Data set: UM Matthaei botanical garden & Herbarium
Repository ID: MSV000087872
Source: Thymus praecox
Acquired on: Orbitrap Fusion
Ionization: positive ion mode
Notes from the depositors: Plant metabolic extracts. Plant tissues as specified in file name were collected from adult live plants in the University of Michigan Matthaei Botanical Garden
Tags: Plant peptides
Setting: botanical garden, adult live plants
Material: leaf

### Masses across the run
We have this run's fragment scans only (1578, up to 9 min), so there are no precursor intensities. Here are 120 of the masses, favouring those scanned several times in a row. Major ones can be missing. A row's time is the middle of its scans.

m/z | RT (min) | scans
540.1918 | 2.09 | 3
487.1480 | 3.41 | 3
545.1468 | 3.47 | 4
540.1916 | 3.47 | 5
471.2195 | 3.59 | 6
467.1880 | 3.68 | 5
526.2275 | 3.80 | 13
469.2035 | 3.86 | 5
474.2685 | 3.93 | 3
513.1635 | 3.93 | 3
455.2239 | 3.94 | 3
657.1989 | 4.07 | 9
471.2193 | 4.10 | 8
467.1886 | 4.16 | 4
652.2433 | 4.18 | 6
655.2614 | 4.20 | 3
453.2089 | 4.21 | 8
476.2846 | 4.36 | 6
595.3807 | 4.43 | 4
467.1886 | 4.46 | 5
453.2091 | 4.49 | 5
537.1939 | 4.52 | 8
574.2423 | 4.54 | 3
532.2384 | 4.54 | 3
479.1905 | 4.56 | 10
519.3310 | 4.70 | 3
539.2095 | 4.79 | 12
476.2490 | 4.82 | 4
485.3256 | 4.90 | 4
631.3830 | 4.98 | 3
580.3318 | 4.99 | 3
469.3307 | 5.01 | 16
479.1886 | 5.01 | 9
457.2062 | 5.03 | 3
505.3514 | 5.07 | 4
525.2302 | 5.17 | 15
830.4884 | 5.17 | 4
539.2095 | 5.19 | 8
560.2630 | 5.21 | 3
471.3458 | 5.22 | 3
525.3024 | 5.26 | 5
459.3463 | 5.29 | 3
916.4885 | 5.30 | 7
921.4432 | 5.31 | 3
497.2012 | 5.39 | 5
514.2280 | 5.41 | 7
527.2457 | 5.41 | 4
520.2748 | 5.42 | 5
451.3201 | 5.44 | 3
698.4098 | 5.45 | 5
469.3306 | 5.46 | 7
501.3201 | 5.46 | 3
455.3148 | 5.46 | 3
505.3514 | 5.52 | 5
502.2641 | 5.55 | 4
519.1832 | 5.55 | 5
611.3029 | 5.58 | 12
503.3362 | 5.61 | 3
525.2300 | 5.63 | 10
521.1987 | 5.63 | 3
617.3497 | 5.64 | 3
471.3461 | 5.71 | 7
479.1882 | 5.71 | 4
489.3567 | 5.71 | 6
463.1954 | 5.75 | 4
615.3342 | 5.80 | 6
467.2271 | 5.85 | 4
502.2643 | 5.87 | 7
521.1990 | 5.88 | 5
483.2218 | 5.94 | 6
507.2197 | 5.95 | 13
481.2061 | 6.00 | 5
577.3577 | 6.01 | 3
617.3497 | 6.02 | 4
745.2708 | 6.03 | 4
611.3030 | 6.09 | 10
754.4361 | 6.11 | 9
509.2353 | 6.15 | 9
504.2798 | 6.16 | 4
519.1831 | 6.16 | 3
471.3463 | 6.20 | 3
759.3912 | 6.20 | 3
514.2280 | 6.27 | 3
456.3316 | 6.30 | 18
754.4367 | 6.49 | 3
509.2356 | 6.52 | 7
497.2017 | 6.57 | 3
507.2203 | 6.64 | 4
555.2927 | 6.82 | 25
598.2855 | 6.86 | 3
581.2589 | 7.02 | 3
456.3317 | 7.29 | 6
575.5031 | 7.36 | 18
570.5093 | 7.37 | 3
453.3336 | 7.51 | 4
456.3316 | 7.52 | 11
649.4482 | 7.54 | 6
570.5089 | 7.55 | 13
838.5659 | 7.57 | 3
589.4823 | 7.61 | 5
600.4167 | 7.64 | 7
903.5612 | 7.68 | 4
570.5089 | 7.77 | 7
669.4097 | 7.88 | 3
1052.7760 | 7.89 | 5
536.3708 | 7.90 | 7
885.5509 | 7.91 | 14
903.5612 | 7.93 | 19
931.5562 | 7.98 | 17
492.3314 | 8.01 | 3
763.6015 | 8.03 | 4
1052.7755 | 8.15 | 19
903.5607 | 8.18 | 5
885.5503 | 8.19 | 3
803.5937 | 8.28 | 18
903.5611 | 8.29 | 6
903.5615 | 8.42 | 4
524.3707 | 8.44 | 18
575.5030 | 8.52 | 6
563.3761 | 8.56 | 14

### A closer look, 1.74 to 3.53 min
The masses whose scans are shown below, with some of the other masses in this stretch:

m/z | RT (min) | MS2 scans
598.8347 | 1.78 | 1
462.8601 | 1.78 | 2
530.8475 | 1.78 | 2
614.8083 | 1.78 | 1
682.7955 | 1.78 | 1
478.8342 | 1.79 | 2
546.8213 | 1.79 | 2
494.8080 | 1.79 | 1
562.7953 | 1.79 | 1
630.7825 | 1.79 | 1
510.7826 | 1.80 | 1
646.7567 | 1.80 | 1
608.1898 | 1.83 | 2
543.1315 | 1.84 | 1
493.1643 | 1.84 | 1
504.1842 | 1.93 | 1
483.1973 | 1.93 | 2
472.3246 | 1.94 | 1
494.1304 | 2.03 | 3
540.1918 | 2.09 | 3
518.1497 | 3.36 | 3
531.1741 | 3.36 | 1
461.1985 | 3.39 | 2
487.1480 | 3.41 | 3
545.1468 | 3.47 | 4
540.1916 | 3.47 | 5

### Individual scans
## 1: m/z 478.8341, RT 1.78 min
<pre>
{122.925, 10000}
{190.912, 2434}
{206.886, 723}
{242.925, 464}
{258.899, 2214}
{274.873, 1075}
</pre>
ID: Reads as inorganic or metal-containing ion.

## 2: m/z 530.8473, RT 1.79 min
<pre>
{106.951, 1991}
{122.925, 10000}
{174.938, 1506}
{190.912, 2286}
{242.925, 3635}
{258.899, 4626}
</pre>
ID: Reads as inorganic or metal-containing ion.

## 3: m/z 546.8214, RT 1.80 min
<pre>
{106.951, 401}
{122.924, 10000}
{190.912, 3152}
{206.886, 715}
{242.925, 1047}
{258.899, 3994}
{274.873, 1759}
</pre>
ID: Reads as inorganic or metal-containing ion.

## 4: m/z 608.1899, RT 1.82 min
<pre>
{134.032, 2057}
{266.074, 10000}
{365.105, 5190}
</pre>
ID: Candidate ion formulas, none certain: C27H34N3O11S+ 0.12.

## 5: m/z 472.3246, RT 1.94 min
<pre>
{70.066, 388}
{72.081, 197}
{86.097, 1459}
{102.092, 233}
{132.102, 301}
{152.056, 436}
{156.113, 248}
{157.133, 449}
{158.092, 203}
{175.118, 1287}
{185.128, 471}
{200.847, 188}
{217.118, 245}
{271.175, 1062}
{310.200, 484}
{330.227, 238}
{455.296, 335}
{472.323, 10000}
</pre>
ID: Best ion formula, uncertain: C21H42N7O5+.
Peaks: 472.323 C21H42N7O5+ precursor; 330.227 C13H28N7O3+ (loss of C8H14O2); 310.200 C13H24N7O2+ (loss of C8H18O3); 271.175 C10H21N7O2+•; 185.128 C9H17N2O2+; 158.092 C6H12N3O2+; 156.113 C7H14N3O+; 132.102 C6H14NO2+; 102.092 C5H12NO+; 86.097 C5H12N+; 72.081 C4H10N+; 70.066 C4H8N+
Possible structures for C21H41N7O5 [M+H]+ (probability): CCC(C)C(N)C(=O)NC(C(=O)NC(C)C(=O)NC(CCCN=C(N)N)C(=O)O)C(C)CC: 0.09; CCC(C)C(NC(=O)C(N)CC(C)C)C(=O)NC(C)C(=O)NC(CCCN=C(N)N)C(=O)O: 0.07; CCC(C)C(NC(=O)C(C)NC(=O)C(N)CC(C)C)C(=O)NC(CCCNC(=N)N)C(=O)O (in silico): 0.04; something else: 0.80

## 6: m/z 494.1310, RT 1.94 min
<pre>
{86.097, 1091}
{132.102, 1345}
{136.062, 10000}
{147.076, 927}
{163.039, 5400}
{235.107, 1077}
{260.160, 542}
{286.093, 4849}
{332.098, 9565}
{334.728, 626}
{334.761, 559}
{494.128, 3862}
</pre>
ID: Low-mass fragments fit 147.076 C5H11N2O3+, 132.102 C6H14NO2+, 86.097 C5H12N+.

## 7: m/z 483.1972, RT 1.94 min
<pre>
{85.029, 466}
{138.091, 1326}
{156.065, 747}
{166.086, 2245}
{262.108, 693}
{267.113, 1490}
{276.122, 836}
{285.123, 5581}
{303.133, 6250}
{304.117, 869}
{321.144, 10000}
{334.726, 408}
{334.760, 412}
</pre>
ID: C22H31N2O10+; most likely C22H30N2O10 as [M+H]+. No structure assigned.
Peaks: 321.144 C16H21N2O5+ (loss of C6H10O5); 303.133 C16H19N2O4+ (loss of C6H12O6); 262.108 C14H16NO4+; 166.086 C9H12NO2+; 156.065 C7H10NO3+; 138.091 C8H12NO+; 85.029 C4H5O2+

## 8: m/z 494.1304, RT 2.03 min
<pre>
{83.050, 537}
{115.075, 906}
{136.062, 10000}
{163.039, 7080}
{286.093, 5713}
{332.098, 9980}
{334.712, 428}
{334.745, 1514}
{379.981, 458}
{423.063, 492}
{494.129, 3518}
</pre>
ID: Low-mass fragments fit 83.050 C5H7O+.

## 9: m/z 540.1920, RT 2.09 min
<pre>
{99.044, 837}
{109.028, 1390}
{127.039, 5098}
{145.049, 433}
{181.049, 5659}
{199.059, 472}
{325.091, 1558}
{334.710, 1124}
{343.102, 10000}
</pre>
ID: C21H34NO15+; most likely C21H30O15 as [M+NH4]+. No structure assigned.

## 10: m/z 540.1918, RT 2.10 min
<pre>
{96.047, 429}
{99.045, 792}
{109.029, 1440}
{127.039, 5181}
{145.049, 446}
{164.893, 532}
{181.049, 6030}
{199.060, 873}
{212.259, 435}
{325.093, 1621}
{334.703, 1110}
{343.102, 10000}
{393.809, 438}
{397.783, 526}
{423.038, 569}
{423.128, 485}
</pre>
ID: C21H34NO15+; most likely C21H30O15 as [M+NH4]+. No structure assigned. Likely class: Tannins.
Peaks: 423.128 C20H23O10+; 343.102 C15H19O9+ (loss of C6H15NO6); 199.060 C9H11O5+; 181.049 C9H9O4+; 145.049 C6H9O4+; 127.039 C6H7O3+; 109.029 C6H5O2+; 99.045 C5H7O2+

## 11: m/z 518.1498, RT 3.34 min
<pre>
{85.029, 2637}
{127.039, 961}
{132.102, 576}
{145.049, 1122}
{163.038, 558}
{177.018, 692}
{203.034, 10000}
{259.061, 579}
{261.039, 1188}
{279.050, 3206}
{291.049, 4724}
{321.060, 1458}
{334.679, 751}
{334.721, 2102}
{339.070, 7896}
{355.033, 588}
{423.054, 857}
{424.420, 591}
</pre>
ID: C21H28NO14+; most likely C21H24O14 as [M+NH4]+. No structure assigned.
Peaks: 279.050 C13H11O7+; 261.039 C13H9O6+; 259.061 C14H11O5+; 203.034 C11H7O4+; 177.018 C9H5O4+; 163.038 C9H7O3+; 145.049 C6H9O4+; 127.039 C6H7O3+; 85.029 C4H5O2+

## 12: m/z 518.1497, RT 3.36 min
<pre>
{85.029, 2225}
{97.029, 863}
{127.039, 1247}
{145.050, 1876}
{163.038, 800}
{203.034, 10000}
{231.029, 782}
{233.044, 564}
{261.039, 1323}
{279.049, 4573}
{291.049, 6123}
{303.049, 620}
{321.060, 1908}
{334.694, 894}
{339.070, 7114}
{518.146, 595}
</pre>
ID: C21H28NO14+; most likely C21H24O14 as [M+NH4]+. No structure assigned.
Peaks: 518.146 C21H28NO14+ precursor; 321.060 C15H13O8+ (loss of C6H15NO6); 279.049 C13H11O7+; 231.029 C12H7O5+; 203.034 C11H7O4+; 163.038 C9H7O3+; 145.050 C6H9O4+; 127.039 C6H7O3+; 97.029 C5H5O2+; 85.029 C4H5O2+

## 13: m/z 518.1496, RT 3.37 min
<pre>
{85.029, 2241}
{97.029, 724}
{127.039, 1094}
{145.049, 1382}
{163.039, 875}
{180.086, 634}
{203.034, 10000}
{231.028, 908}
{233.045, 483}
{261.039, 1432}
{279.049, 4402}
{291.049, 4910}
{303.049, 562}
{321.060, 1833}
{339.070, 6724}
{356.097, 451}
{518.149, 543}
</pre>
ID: C21H28NO14+; most likely C21H24O14 as [M+NH4]+. No structure assigned.

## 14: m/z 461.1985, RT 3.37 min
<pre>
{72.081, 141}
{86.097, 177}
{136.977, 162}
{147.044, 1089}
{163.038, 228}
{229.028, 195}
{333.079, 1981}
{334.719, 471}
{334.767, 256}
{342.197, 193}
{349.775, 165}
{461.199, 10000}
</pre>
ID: Low-mass fragments fit 86.097 C5H12N+, 72.081 C4H10N+.

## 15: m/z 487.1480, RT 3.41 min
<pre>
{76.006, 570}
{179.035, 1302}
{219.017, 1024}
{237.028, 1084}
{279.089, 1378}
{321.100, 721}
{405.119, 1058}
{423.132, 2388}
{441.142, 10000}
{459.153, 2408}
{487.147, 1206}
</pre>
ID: Candidate ion formulas, none certain: C25H24N2NaO7+ 0.08.

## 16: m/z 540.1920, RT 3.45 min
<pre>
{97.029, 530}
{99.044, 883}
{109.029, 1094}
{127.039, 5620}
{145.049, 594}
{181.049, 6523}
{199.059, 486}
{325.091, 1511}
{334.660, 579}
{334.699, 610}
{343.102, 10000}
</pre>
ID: C21H34NO15+; most likely C21H30O15 as [M+NH4]+. No structure assigned. Likely class: Tannins.
Peaks: 181.049 C9H9O4+; 145.049 C6H9O4+; 127.039 C6H7O3+; 109.029 C6H5O2+; 99.044 C5H7O2+; 97.029 C5H5O2+

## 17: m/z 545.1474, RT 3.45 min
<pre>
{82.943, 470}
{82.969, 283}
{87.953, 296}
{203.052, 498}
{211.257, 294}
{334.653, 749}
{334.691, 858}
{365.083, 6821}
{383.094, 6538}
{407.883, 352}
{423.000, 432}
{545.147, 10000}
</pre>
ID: Elutes with scan 16, and the two masses fit one molecule, C21H30O15, as [M+NH4]+ there and [M+Na]+ here. So this ion is probably C21H30NaO15+.

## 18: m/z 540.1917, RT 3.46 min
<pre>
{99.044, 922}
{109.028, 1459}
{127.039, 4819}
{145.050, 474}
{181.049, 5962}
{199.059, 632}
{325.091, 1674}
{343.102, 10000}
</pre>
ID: C21H34NO15+; most likely C21H30O15 as [M+NH4]+. No structure assigned. Likely class: Tannins.
Peaks: 181.049 C9H9O4+; 145.050 C6H9O4+; 127.039 C6H7O3+; 109.028 C6H5O2+; 99.044 C5H7O2+

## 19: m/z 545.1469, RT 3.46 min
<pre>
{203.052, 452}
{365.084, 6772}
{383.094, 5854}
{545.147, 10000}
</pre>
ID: Comes out with scan 16, and the two masses fit one molecule, C21H30O15, as [M+NH4]+ there and [M+Na]+ here. So this ion is probably C21H30NaO15+.

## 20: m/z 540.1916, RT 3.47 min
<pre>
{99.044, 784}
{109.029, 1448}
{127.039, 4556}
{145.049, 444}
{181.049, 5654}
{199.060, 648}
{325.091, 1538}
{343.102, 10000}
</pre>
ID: C21H34NO15+; most likely C21H30O15 as [M+NH4]+. No structure assigned. Likely class: Tannins.
Peaks: 181.049 C9H9O4+; 145.049 C6H9O4+; 127.039 C6H7O3+; 109.029 C6H5O2+; 99.044 C5H7O2+

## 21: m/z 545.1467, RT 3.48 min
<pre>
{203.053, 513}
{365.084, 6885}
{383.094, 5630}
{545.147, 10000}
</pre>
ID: Comes out with scan 16, and the two masses fit one molecule, C21H30O15, as [M+NH4]+ there and [M+Na]+ here. The ion is then C21H30NaO15+.

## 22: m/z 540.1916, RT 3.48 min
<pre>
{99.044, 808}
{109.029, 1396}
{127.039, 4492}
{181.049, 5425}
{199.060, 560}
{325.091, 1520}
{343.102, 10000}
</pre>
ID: C21H34NO15+; most likely C21H30O15 as [M+NH4]+. No structure assigned.

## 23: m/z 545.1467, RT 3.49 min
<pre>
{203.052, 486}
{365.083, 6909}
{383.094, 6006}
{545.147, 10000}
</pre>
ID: Appears at about the same time as scan 16, and together they fit one molecule, C21H30O15, as [M+NH4]+ there and [M+Na]+ here. So this ion is probably C21H30NaO15+.

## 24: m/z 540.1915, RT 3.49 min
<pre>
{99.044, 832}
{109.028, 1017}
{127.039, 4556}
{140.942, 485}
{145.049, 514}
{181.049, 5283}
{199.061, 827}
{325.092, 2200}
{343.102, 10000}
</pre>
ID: C21H34NO15+; most likely C21H30O15 as [M+NH4]+. No structure assigned. Likely class: Tannins.
Peaks: 343.102 C15H19O9+ (loss of C6H15NO6); 199.061 C9H11O5+; 181.049 C9H9O4+; 145.049 C6H9O4+; 127.039 C6H7O3+; 109.028 C6H5O2+; 99.044 C5H7O2+

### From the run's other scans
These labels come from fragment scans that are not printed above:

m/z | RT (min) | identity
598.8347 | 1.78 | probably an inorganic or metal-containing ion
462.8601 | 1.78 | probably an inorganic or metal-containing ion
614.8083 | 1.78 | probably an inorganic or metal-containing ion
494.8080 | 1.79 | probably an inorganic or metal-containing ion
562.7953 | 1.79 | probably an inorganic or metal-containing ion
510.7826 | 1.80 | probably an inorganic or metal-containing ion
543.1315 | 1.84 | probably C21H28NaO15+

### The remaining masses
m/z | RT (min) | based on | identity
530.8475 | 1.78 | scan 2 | probably an inorganic or metal-containing ion
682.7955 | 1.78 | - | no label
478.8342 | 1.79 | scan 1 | probably an inorganic or metal-containing ion
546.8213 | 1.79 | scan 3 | probably an inorganic or metal-containing ion
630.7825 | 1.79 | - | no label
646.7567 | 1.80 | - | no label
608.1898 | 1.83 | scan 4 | no label
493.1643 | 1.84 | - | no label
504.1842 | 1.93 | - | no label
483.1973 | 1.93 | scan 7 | probably C22H30N2O10 [M+H]+
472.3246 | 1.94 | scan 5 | tentatively C21H42N7O5+
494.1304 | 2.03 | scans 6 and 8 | no label
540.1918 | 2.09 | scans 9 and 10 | probably C21H30O15 [M+NH4]+
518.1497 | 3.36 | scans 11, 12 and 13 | probably C21H24O14 [M+NH4]+
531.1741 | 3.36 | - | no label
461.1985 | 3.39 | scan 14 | no label
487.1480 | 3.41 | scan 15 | no label
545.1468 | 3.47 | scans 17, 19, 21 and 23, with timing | probably [M+Na]+ of the molecule that gives 540.1916 (C21H30O15)
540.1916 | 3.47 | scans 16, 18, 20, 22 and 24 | probably C21H30O15 [M+NH4]+

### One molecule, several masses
- At 3.47 min, 2 masses probably come from one molecule, C21H30O15: 540.1916 [M+NH4]+ and 545.1468 [M+Na]+.